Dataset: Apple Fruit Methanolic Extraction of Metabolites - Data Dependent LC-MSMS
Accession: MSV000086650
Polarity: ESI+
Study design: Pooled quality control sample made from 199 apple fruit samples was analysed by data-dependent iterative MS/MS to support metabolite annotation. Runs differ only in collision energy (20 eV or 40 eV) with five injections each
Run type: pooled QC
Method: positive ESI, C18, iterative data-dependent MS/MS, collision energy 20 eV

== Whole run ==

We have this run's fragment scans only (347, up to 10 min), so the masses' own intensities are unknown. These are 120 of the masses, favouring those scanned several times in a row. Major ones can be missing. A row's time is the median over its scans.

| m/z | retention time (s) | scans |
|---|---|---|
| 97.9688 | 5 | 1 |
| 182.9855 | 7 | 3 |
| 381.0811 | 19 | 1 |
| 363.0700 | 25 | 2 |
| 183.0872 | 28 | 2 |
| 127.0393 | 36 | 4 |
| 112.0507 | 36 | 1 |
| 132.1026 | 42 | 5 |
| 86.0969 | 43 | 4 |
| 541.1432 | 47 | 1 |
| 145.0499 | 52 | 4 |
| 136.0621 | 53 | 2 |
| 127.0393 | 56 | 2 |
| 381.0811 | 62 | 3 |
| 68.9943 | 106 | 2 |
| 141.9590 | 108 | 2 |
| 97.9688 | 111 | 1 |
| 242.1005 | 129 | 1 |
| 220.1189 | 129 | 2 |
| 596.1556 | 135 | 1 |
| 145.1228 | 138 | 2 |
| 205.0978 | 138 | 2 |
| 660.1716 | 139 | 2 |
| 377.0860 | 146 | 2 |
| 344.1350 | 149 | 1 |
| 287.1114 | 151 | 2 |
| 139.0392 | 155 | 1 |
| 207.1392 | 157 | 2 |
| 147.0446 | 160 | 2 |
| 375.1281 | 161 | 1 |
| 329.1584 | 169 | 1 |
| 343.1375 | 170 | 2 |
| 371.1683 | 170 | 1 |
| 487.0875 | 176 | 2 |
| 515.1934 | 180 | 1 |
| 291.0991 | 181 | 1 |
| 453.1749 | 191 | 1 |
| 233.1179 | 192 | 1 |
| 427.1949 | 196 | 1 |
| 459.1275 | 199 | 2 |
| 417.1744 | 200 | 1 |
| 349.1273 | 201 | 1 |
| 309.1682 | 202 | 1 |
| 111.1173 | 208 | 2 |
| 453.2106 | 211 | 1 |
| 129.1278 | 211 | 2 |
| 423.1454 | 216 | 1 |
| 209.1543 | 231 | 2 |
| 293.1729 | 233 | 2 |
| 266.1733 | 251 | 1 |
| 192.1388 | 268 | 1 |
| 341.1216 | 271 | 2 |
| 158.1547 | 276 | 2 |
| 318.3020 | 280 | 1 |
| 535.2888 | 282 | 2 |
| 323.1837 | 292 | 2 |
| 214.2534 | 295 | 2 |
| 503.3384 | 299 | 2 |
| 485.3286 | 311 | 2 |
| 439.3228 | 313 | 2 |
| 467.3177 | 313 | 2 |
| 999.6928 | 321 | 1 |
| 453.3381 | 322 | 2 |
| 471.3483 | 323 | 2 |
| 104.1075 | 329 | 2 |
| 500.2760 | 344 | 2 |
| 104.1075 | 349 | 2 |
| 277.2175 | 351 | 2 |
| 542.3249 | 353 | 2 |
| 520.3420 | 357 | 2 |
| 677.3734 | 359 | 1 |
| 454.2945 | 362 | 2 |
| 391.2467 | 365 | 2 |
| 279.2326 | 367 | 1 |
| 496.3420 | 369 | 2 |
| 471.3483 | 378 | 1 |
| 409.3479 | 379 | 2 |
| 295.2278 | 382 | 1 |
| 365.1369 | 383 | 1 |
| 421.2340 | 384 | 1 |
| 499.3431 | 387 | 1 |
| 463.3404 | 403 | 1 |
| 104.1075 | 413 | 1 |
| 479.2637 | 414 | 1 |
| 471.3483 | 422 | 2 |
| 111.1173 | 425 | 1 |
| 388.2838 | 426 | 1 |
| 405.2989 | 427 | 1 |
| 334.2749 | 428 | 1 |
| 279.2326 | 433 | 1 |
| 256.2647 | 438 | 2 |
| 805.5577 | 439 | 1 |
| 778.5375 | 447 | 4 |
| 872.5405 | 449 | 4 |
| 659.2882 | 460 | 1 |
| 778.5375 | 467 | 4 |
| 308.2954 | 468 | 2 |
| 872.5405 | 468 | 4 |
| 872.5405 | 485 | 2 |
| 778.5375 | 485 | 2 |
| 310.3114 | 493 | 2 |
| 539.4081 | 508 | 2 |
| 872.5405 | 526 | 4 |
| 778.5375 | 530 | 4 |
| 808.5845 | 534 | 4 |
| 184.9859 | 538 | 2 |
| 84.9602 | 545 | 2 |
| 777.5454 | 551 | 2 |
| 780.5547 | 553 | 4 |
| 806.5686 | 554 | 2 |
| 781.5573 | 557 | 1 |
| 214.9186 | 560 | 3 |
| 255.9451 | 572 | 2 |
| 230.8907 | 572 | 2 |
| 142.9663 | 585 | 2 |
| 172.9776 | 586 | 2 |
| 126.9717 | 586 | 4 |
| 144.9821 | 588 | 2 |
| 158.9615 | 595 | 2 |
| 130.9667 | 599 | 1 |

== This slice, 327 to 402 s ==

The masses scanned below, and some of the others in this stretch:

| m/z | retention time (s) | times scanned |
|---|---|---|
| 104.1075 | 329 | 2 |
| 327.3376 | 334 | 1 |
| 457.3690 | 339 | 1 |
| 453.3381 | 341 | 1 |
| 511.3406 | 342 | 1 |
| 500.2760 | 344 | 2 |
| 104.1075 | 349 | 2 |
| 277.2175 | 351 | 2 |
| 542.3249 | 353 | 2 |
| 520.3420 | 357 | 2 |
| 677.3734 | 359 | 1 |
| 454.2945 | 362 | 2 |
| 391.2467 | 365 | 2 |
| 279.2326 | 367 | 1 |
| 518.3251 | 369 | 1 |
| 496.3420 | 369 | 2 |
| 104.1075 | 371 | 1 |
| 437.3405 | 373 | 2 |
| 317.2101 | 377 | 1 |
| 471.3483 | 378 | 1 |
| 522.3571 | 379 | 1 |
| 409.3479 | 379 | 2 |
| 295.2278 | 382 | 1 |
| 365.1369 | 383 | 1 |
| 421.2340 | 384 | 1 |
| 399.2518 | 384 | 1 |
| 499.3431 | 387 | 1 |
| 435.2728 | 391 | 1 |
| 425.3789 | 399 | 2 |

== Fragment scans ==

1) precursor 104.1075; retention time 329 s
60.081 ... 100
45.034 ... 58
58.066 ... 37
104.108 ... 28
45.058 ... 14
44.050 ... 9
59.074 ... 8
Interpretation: [M]+ of Choline (C5H14NO); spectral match. C[N+](C)(C)CCO. Class: Organic nitrogen compounds / Organonitrogen compounds.
Annotated peaks:
- m/z 104.108 precursor
- m/z 60.081 C3H10N+ protonated trimethylamine
- m/z 58.066 C3H8N+ dimethyliminium
- m/z 45.034 C2H5O+
- m/z 44.050 C2H6N+

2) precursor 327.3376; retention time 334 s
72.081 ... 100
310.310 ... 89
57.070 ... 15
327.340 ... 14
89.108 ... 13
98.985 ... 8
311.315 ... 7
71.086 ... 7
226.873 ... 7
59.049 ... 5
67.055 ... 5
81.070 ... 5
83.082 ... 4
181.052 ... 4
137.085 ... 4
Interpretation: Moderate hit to palmitoylputrescine, CCCCCCCCCCCCCCCC(=O)NCCCCN; C20H42N2O as [M+H]+. The formula is firmer than the structure. Chain, branch and double-bond positions are not determined. Belongs to Fatty Acyls.
Annotated peaks:
- m/z 327.340 precursor
- m/z 310.310 C20H40NO+
- m/z 89.108 C4H13N2+
- m/z 81.070 C6H9+
- m/z 72.081 C4H10N+
- m/z 71.086 C5H11+
- m/z 57.070 C4H9+

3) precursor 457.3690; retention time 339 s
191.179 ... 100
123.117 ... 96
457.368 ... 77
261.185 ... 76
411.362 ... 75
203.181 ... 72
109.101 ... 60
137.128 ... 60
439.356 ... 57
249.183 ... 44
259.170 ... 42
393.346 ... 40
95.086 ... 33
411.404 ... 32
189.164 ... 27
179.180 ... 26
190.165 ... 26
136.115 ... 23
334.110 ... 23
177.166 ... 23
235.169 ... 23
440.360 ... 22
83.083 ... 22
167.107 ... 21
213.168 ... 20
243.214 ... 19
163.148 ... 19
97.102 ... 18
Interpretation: Composition C30H49O3+; not identified further.
Annotated peaks:
- m/z 457.368 precursor
- m/z 439.356 C30H47O2+
- m/z 411.362 C29H47O+
- m/z 261.185 C17H25O2+
- m/z 259.170 C17H23O2+
- m/z 235.169 C15H23O2+
- m/z 203.181 C15H23+
- m/z 191.179 C14H23+
- m/z 189.164 C14H21+
- m/z 179.180 C13H23+
- m/z 167.107 C10H15O2+
- m/z 163.148 C12H19+
- m/z 123.117 C9H15+
- m/z 109.101 C8H13+
- m/z 97.102 C7H13+
- m/z 95.086 C7H11+

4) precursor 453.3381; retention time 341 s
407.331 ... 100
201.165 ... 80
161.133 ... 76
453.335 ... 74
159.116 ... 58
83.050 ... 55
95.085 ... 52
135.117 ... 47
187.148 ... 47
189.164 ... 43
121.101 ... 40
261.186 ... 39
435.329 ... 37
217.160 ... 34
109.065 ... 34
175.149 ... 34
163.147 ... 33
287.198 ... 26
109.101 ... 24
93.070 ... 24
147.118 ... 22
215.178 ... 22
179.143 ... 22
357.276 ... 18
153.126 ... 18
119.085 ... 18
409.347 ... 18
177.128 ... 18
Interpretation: Composition C30H45O3+; not identified further.
Annotated peaks:
- m/z 453.335 precursor
- m/z 435.329 C30H43O2+
- m/z 409.347 C29H45O+
- m/z 407.331 C29H43O+
- m/z 261.186 C17H25O2+
- m/z 217.160 C15H21O+
- m/z 201.165 C15H21+
- m/z 189.164 C14H21+
- m/z 187.148 C14H19+
- m/z 179.143 C12H19O+
- m/z 177.128 C12H17O+
- m/z 175.149 C13H19+
- m/z 161.133 C12H17+
- m/z 147.118 C11H15+
- m/z 135.117 C10H15+
- m/z 121.101 C9H13+
- m/z 119.085 C9H11+
- m/z 109.101 C8H13+
- m/z 109.065 C7H9O+
- m/z 95.085 C7H11+
- m/z 93.070 C7H9+
- m/z 83.050 C5H7O+

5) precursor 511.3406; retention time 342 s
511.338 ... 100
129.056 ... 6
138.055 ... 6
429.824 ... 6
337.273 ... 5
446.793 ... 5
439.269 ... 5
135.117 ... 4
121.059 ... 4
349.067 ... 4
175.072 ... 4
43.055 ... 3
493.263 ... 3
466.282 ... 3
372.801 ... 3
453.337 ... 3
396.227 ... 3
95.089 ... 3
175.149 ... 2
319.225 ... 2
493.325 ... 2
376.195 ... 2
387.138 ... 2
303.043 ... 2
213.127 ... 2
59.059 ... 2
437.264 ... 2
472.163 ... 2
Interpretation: Losses from the precursor: C2H7N to 466.282. Fragments with one fitting formula: 135.117 C10H15+.

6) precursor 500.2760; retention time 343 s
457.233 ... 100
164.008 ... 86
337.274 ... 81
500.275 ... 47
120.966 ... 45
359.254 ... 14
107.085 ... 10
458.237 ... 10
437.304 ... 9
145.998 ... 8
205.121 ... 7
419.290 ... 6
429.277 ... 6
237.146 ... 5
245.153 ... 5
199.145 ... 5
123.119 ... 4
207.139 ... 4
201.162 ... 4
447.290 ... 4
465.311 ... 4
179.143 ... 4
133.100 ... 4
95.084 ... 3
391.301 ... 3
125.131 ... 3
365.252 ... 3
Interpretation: Probably LPE 18:2, C23H44NO7P, as [M+Na]+.
Annotated peaks:
- m/z 500.275 precursor
- m/z 457.233 C21H39NaO7P+
- m/z 447.290 C23H44O6P+
- m/z 245.153 C16H21O2+
- m/z 237.146 C12H22NaO3+
- m/z 207.139 C13H19O2+
- m/z 205.121 C11H18NaO2+
- m/z 145.998 C2H6NNaO3P+
- m/z 107.085 C8H11+

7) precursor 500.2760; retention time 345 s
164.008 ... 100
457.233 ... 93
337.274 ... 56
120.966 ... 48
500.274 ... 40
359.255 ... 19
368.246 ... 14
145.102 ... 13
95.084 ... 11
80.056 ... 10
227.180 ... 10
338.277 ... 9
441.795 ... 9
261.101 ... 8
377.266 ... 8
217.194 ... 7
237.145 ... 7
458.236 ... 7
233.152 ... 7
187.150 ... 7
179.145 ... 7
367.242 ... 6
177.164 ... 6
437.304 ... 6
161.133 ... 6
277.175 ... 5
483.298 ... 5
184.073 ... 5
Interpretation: Probably LPE 18:2, C23H44NO7P, as [M+Na]+.
Annotated peaks:
- m/z 500.274 precursor
- m/z 457.233 C21H39NaO7P+
- m/z 377.266 C21H38NaO4+
- m/z 367.242 C21H36O3P+
- m/z 359.255 C21H36NaO3+
- m/z 237.145 C12H22NaO3+
- m/z 233.152 C13H22NaO2+
- m/z 227.180 C17H23+
- m/z 177.164 C13H21+
- m/z 164.008 C2H8NNaO4P+
- m/z 161.133 C12H17+
- m/z 145.102 C11H13+

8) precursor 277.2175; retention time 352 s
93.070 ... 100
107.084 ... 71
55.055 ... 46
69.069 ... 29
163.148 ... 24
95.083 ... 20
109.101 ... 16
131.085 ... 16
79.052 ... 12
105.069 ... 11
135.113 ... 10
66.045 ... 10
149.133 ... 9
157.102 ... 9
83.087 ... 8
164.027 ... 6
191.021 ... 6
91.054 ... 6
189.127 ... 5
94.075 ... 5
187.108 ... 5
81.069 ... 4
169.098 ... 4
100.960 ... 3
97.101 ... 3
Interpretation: Composition C18H29O2+; not identified further.

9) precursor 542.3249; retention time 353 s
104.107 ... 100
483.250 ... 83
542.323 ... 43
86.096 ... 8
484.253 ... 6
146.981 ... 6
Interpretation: C26H50NNaO7P+; most likely C26H50NO7P as [M+Na]+. No structure assigned. Likely class: Glycerophospholipids.
Annotated peaks:
- m/z 542.323 precursor
- m/z 483.250 C23H41NaO7P+
- m/z 146.981 C2H5NaO4P+
- m/z 104.107 C5H14NO+
- m/z 86.096 C5H12N+

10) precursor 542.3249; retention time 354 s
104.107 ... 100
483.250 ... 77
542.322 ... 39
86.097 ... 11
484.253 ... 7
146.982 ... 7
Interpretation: C26H50NNaO7P+; most likely C26H50NO7P as [M+Na]+. No structure assigned. Likely class: Glycerophospholipids.
Annotated peaks:
- m/z 542.322 precursor
- m/z 483.250 C23H41NaO7P+
- m/z 146.982 C2H5NaO4P+
- m/z 104.107 C5H14NO+
- m/z 86.097 C5H12N+

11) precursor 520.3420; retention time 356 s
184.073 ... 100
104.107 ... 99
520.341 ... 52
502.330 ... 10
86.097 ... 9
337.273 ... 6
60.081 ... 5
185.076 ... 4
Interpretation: Appears at about the same time as scan 9, and the two masses fit one molecule, C26H50NO7P, as [M+Na]+ there and [M+H]+ here. [M+H]+ of LPC 18:2, C26H50NO7P (rule-based lipid annotation).
Annotated peaks:
- m/z 520.341 precursor
- m/z 502.330 C26H49NO6P+
- m/z 337.273 C21H37O3+
- m/z 184.073 C5H15NO4P+
- m/z 104.107 C5H14NO+
- m/z 86.097 C5H12N+
- m/z 60.081 C3H10N+

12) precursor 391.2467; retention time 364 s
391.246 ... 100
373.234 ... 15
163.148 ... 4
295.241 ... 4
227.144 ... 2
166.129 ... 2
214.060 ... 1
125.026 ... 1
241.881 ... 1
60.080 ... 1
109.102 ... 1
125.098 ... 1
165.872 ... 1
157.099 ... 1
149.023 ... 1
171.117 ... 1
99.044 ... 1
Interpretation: C21H36NaO5+; most likely C21H36O5 as [M+Na]+. No structure assigned.
Annotated peaks:
- m/z 391.246 precursor
- m/z 373.234 C21H34NaO4+
- m/z 171.117 C13H15+
- m/z 163.148 C12H19+
- m/z 109.102 C8H13+
Possible structures for C21H36O5 [M+Na]+ (probability):
- 0.27 Carboprost, CCCCCC(C)(O)C=CC1C(O)CC(O)C1CC=CCCCC(=O)O
- 0.73 something else

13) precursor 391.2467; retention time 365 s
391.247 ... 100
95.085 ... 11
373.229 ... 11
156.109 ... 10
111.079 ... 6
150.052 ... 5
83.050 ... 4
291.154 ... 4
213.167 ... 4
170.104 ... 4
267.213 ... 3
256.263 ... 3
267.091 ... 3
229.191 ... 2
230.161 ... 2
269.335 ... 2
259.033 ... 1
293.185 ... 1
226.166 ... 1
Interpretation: Best ion formula, uncertain: C21H36NaO5+. A better scan would help confirm this.

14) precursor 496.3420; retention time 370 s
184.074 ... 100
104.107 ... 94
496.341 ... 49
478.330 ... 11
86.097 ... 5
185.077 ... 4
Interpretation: Lipid: LPC 16:0 (C24H50NO7P, [M+H]+).
Annotated peaks:
- m/z 496.341 precursor
- m/z 478.330 C24H49NO6P+
- m/z 184.074 C5H15NO4P+
- m/z 104.107 C5H14NO+
- m/z 86.097 C5H12N+

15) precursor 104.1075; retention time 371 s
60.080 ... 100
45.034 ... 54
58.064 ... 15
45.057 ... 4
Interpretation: Likely Choline, C[N+](C)(C)CCO (C5H14NO, [M]+). Likely class: Organonitrogen compounds.
Annotated peaks:
- m/z 60.080 C3H10N+ protonated trimethylamine
- m/z 45.034 C2H5O+
Possible structures for C5H14NO [M]+ (probability):
- 0.80 Choline, C[N+](C)(C)CCO
- 0.20 something else

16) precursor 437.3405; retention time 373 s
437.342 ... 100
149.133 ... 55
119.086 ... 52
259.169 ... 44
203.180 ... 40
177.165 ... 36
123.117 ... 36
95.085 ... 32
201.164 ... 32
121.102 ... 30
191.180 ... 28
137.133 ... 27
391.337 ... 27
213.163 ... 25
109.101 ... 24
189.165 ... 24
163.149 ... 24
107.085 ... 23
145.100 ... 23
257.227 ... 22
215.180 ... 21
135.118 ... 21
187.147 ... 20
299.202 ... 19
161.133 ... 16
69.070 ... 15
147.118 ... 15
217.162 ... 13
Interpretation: The ion is best explained as C30H45O2+.
Annotated peaks:
- m/z 437.342 precursor
- m/z 391.337 C29H43+
- m/z 299.202 C20H27O2+
- m/z 259.169 C17H23O2+
- m/z 257.227 C19H29+
- m/z 215.180 C16H23+
- m/z 203.180 C15H23+
- m/z 201.164 C15H21+
- m/z 191.180 C14H23+
- m/z 189.165 C14H21+
- m/z 177.165 C13H21+
- m/z 163.149 C12H19+
- m/z 161.133 C12H17+
- m/z 149.133 C11H17+
- m/z 147.118 C11H15+
- m/z 137.133 C10H17+
- m/z 135.118 C10H15+
- m/z 123.117 C9H15+
- m/z 121.102 C9H13+
- m/z 119.086 C9H11+
- m/z 109.101 C8H13+
- m/z 107.085 C8H11+
- m/z 95.085 C7H11+
- m/z 69.070 C5H9+

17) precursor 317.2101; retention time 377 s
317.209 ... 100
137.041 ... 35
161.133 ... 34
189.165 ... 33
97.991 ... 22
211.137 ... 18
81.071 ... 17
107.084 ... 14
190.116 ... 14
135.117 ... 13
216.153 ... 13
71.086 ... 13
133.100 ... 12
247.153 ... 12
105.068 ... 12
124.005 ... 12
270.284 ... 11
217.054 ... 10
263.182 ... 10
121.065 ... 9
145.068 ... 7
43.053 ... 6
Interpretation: Composition C18H30NaO3+; not identified further. This ion alone may not settle the call.

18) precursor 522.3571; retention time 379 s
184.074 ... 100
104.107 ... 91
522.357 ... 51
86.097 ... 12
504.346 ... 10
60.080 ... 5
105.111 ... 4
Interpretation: lysophosphatidylcholine; LPC 18:1; C26H52NO7P; [M+H]+. Double-bond position and branching are not determined.
Annotated peaks:
- m/z 522.357 precursor
- m/z 504.346 C26H51NO6P+
- m/z 184.074 C5H15NO4P+
- m/z 104.107 C5H14NO+
- m/z 86.097 C5H12N+
- m/z 60.080 C3H10N+

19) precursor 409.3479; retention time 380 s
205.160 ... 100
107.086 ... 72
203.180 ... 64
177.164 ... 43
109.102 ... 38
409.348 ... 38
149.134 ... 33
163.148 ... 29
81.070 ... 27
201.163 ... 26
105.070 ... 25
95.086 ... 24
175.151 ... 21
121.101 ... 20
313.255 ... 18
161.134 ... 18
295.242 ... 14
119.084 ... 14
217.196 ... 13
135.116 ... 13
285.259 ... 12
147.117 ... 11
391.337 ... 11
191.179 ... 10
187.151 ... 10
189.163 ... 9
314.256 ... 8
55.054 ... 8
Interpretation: Composition C29H45O+; not identified further.
Annotated peaks:
- m/z 409.348 precursor
- m/z 391.337 C29H43+
- m/z 313.255 C22H33O+
- m/z 295.242 C22H31+
- m/z 285.259 C21H33+
- m/z 217.196 C16H25+
- m/z 205.160 C14H21O+
- m/z 203.180 C15H23+
- m/z 201.163 C15H21+
- m/z 191.179 C14H23+
- m/z 177.164 C13H21+
- m/z 163.148 C12H19+
- m/z 149.134 C11H17+
- m/z 147.117 C11H15+
- m/z 121.101 C9H13+
- m/z 109.102 C8H13+
- m/z 107.086 C8H11+
- m/z 105.070 C8H9+
- m/z 95.086 C7H11+
- m/z 81.070 C6H9+
- m/z 55.054 C4H7+
Possible structures for C29H44O [M+H]+ (probability):
- 0.16 24-Norursa-3,12-dien-11-one, CC1=CCCC2(C)C1CCC1(C)C2C(=O)C=C2C3C(C)C(C)CCC3(C)CCC21C
- 0.03 CC1(C)CCC2=C(C1)C1=CCC3C4(C)CCC(=O)C(C)(C)C4CCC3(C)C1(C)CC2 (in silico)
- 0.81 something else

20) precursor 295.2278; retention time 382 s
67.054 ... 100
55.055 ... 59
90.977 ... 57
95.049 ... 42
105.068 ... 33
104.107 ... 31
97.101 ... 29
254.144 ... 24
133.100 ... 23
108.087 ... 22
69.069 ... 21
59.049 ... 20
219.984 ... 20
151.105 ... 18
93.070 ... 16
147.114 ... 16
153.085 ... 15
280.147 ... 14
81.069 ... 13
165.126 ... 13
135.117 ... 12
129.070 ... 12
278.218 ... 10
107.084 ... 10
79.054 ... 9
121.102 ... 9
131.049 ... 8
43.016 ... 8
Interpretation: Composition C18H31O3+; not identified further.

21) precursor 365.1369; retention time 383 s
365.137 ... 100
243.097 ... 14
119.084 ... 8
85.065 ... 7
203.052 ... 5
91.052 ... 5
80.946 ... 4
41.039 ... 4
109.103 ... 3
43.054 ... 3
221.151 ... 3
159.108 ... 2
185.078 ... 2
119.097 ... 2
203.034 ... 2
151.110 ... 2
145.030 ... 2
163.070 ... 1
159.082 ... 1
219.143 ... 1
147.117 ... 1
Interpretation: Fragments with one fitting formula: 147.117 C11H15+, 43.054 C3H7+, 41.039 C3H5+.

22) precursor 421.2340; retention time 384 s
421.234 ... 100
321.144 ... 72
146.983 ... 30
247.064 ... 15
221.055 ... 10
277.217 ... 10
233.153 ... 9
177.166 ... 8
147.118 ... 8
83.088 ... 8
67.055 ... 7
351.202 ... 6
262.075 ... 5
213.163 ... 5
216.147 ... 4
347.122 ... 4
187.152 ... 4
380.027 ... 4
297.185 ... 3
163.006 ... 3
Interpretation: [M+Na]+ of C18H39O7P: Tri(butoxyethyl)phosphate, CCCCOCCOP(=O)(OCCOCCCC)OCCOCCCC, or an isomer much like it. Likely class: Organic phosphoric acids and derivatives.
Annotated peaks:
- m/z 421.234 precursor
- m/z 321.144 C12H27NaO6P+
- m/z 297.185 C13H30O5P+
- m/z 233.153 C15H21O2+
- m/z 221.055 C6H15NaO5P+
- m/z 147.118 C11H15+
- m/z 67.055 C5H7+
Possible structures for C18H39O7P [M+Na]+ (probability):
- 0.42 Tri(butoxyethyl)phosphate, CCCCOCCOP(=O)(OCCOCCCC)OCCOCCCC
- 0.58 something else

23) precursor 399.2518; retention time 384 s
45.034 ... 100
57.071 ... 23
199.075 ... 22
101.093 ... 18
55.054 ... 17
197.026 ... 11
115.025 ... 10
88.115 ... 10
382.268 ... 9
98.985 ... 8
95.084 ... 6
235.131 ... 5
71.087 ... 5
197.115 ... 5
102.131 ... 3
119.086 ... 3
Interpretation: Comes out with scan 22, and together they fit one molecule, C18H39O7P, as [M+Na]+ there and [M+H]+ here. [M+H]+ of C18H39O7P; probably Tri(butoxyethyl)phosphate, CCCCOCCOP(=O)(OCCOCCCC)OCCOCCCC or a near isomer. Likely class: Organic phosphoric acids and derivatives. This ion alone may not settle the call.
Annotated peaks:
- m/z 98.985 H4O4P+
- m/z 55.054 C4H7+
- m/z 45.034 C2H5O+

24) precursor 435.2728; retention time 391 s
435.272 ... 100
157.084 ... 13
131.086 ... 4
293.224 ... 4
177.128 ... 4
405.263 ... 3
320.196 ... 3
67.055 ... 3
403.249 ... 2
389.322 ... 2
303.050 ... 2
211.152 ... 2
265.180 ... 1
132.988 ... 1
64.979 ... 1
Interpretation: Tentative formulas, best first: C23H40NaO6+ 0.12. Fragments with one fitting formula: 131.086 C10H11+, 67.055 C5H7+.

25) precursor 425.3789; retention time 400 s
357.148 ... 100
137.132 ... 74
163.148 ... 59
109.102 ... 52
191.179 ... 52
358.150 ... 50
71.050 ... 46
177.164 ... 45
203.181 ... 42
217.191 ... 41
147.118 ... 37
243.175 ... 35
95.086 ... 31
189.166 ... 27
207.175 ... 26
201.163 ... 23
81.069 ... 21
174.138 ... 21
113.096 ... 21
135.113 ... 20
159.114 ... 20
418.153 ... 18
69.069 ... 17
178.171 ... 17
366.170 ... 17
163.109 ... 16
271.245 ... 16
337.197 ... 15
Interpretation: Fragments with one fitting formula: 163.148 C12H19+, 137.132 C10H17+, 135.113 C5H15N2O2+, 109.102 C8H13+, 95.086 C7H11+, 71.050 C4H7O+.

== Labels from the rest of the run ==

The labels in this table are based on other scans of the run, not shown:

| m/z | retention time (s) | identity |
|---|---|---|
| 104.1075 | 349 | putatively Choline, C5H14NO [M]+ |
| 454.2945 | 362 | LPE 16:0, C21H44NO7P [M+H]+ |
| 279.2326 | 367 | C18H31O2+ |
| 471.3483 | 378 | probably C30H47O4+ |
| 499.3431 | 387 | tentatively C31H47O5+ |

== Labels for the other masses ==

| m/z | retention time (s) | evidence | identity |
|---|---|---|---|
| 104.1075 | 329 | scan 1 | putatively Choline, C5H14NO [M]+ |
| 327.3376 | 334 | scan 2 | tentatively palmitoylputrescine or an isomer, C20H42N2O [M+H]+ |
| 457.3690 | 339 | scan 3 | C30H49O3+ |
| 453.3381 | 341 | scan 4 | C30H45O3+ |
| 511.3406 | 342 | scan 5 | unassigned |
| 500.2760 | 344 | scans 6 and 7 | likely LPE 18:2, C23H44NO7P [M+Na]+ |
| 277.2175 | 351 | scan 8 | probably C18H29O2+ |
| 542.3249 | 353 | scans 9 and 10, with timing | probably [M+Na]+ of the molecule that gives 520.3420 (LPC 18:2) |
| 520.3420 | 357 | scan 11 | LPC 18:2, C26H50NO7P [M+H]+ |
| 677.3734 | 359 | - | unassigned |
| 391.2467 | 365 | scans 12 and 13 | probably C21H36O5 [M+Na]+ |
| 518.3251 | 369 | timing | probably [M+Na]+ of the molecule that gives 496.3420 (LPC 16:0) |
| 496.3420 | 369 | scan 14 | LPC 16:0, C24H50NO7P [M+H]+ |
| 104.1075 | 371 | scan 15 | likely Choline, C5H14NO [M]+ |
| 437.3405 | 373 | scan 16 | C30H45O2+ |
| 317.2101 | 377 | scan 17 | probably C18H30NaO3+ |
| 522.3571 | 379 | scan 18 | LPC 18:1, C26H52NO7P [M+H]+ |
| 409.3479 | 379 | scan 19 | C29H45O+ |
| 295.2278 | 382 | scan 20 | probably C18H31O3+ |
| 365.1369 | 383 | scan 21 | unassigned |
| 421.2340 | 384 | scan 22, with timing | probably [M+Na]+ of the molecule that gives 399.2518 (likely Tri(butoxyethyl)phosphate or an isomer), usually a lab contaminant |
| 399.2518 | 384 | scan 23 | likely Tri(butoxyethyl)phosphate or an isomer, C18H39O7P [M+H]+, usually a lab contaminant |
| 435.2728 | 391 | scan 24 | unassigned |
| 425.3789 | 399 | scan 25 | unassigned |

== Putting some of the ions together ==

- At 357 s, 2 masses probably come from one molecule, LPC 18:2 (C26H50NO7P): 520.3420 [M+H]+ and 542.3249 [M+Na]+.
- At 369 s, 2 masses probably come from one molecule, LPC 16:0 (C24H50NO7P): 496.3420 [M+H]+ and 518.3251 [M+Na]+.
- At 384 s, 2 masses probably come from one molecule, likely Tri(butoxyethyl)phosphate or an isomer (C18H39O7P), usually a lab contaminant: 399.2518 [M+H]+ and 421.2340 [M+Na]+.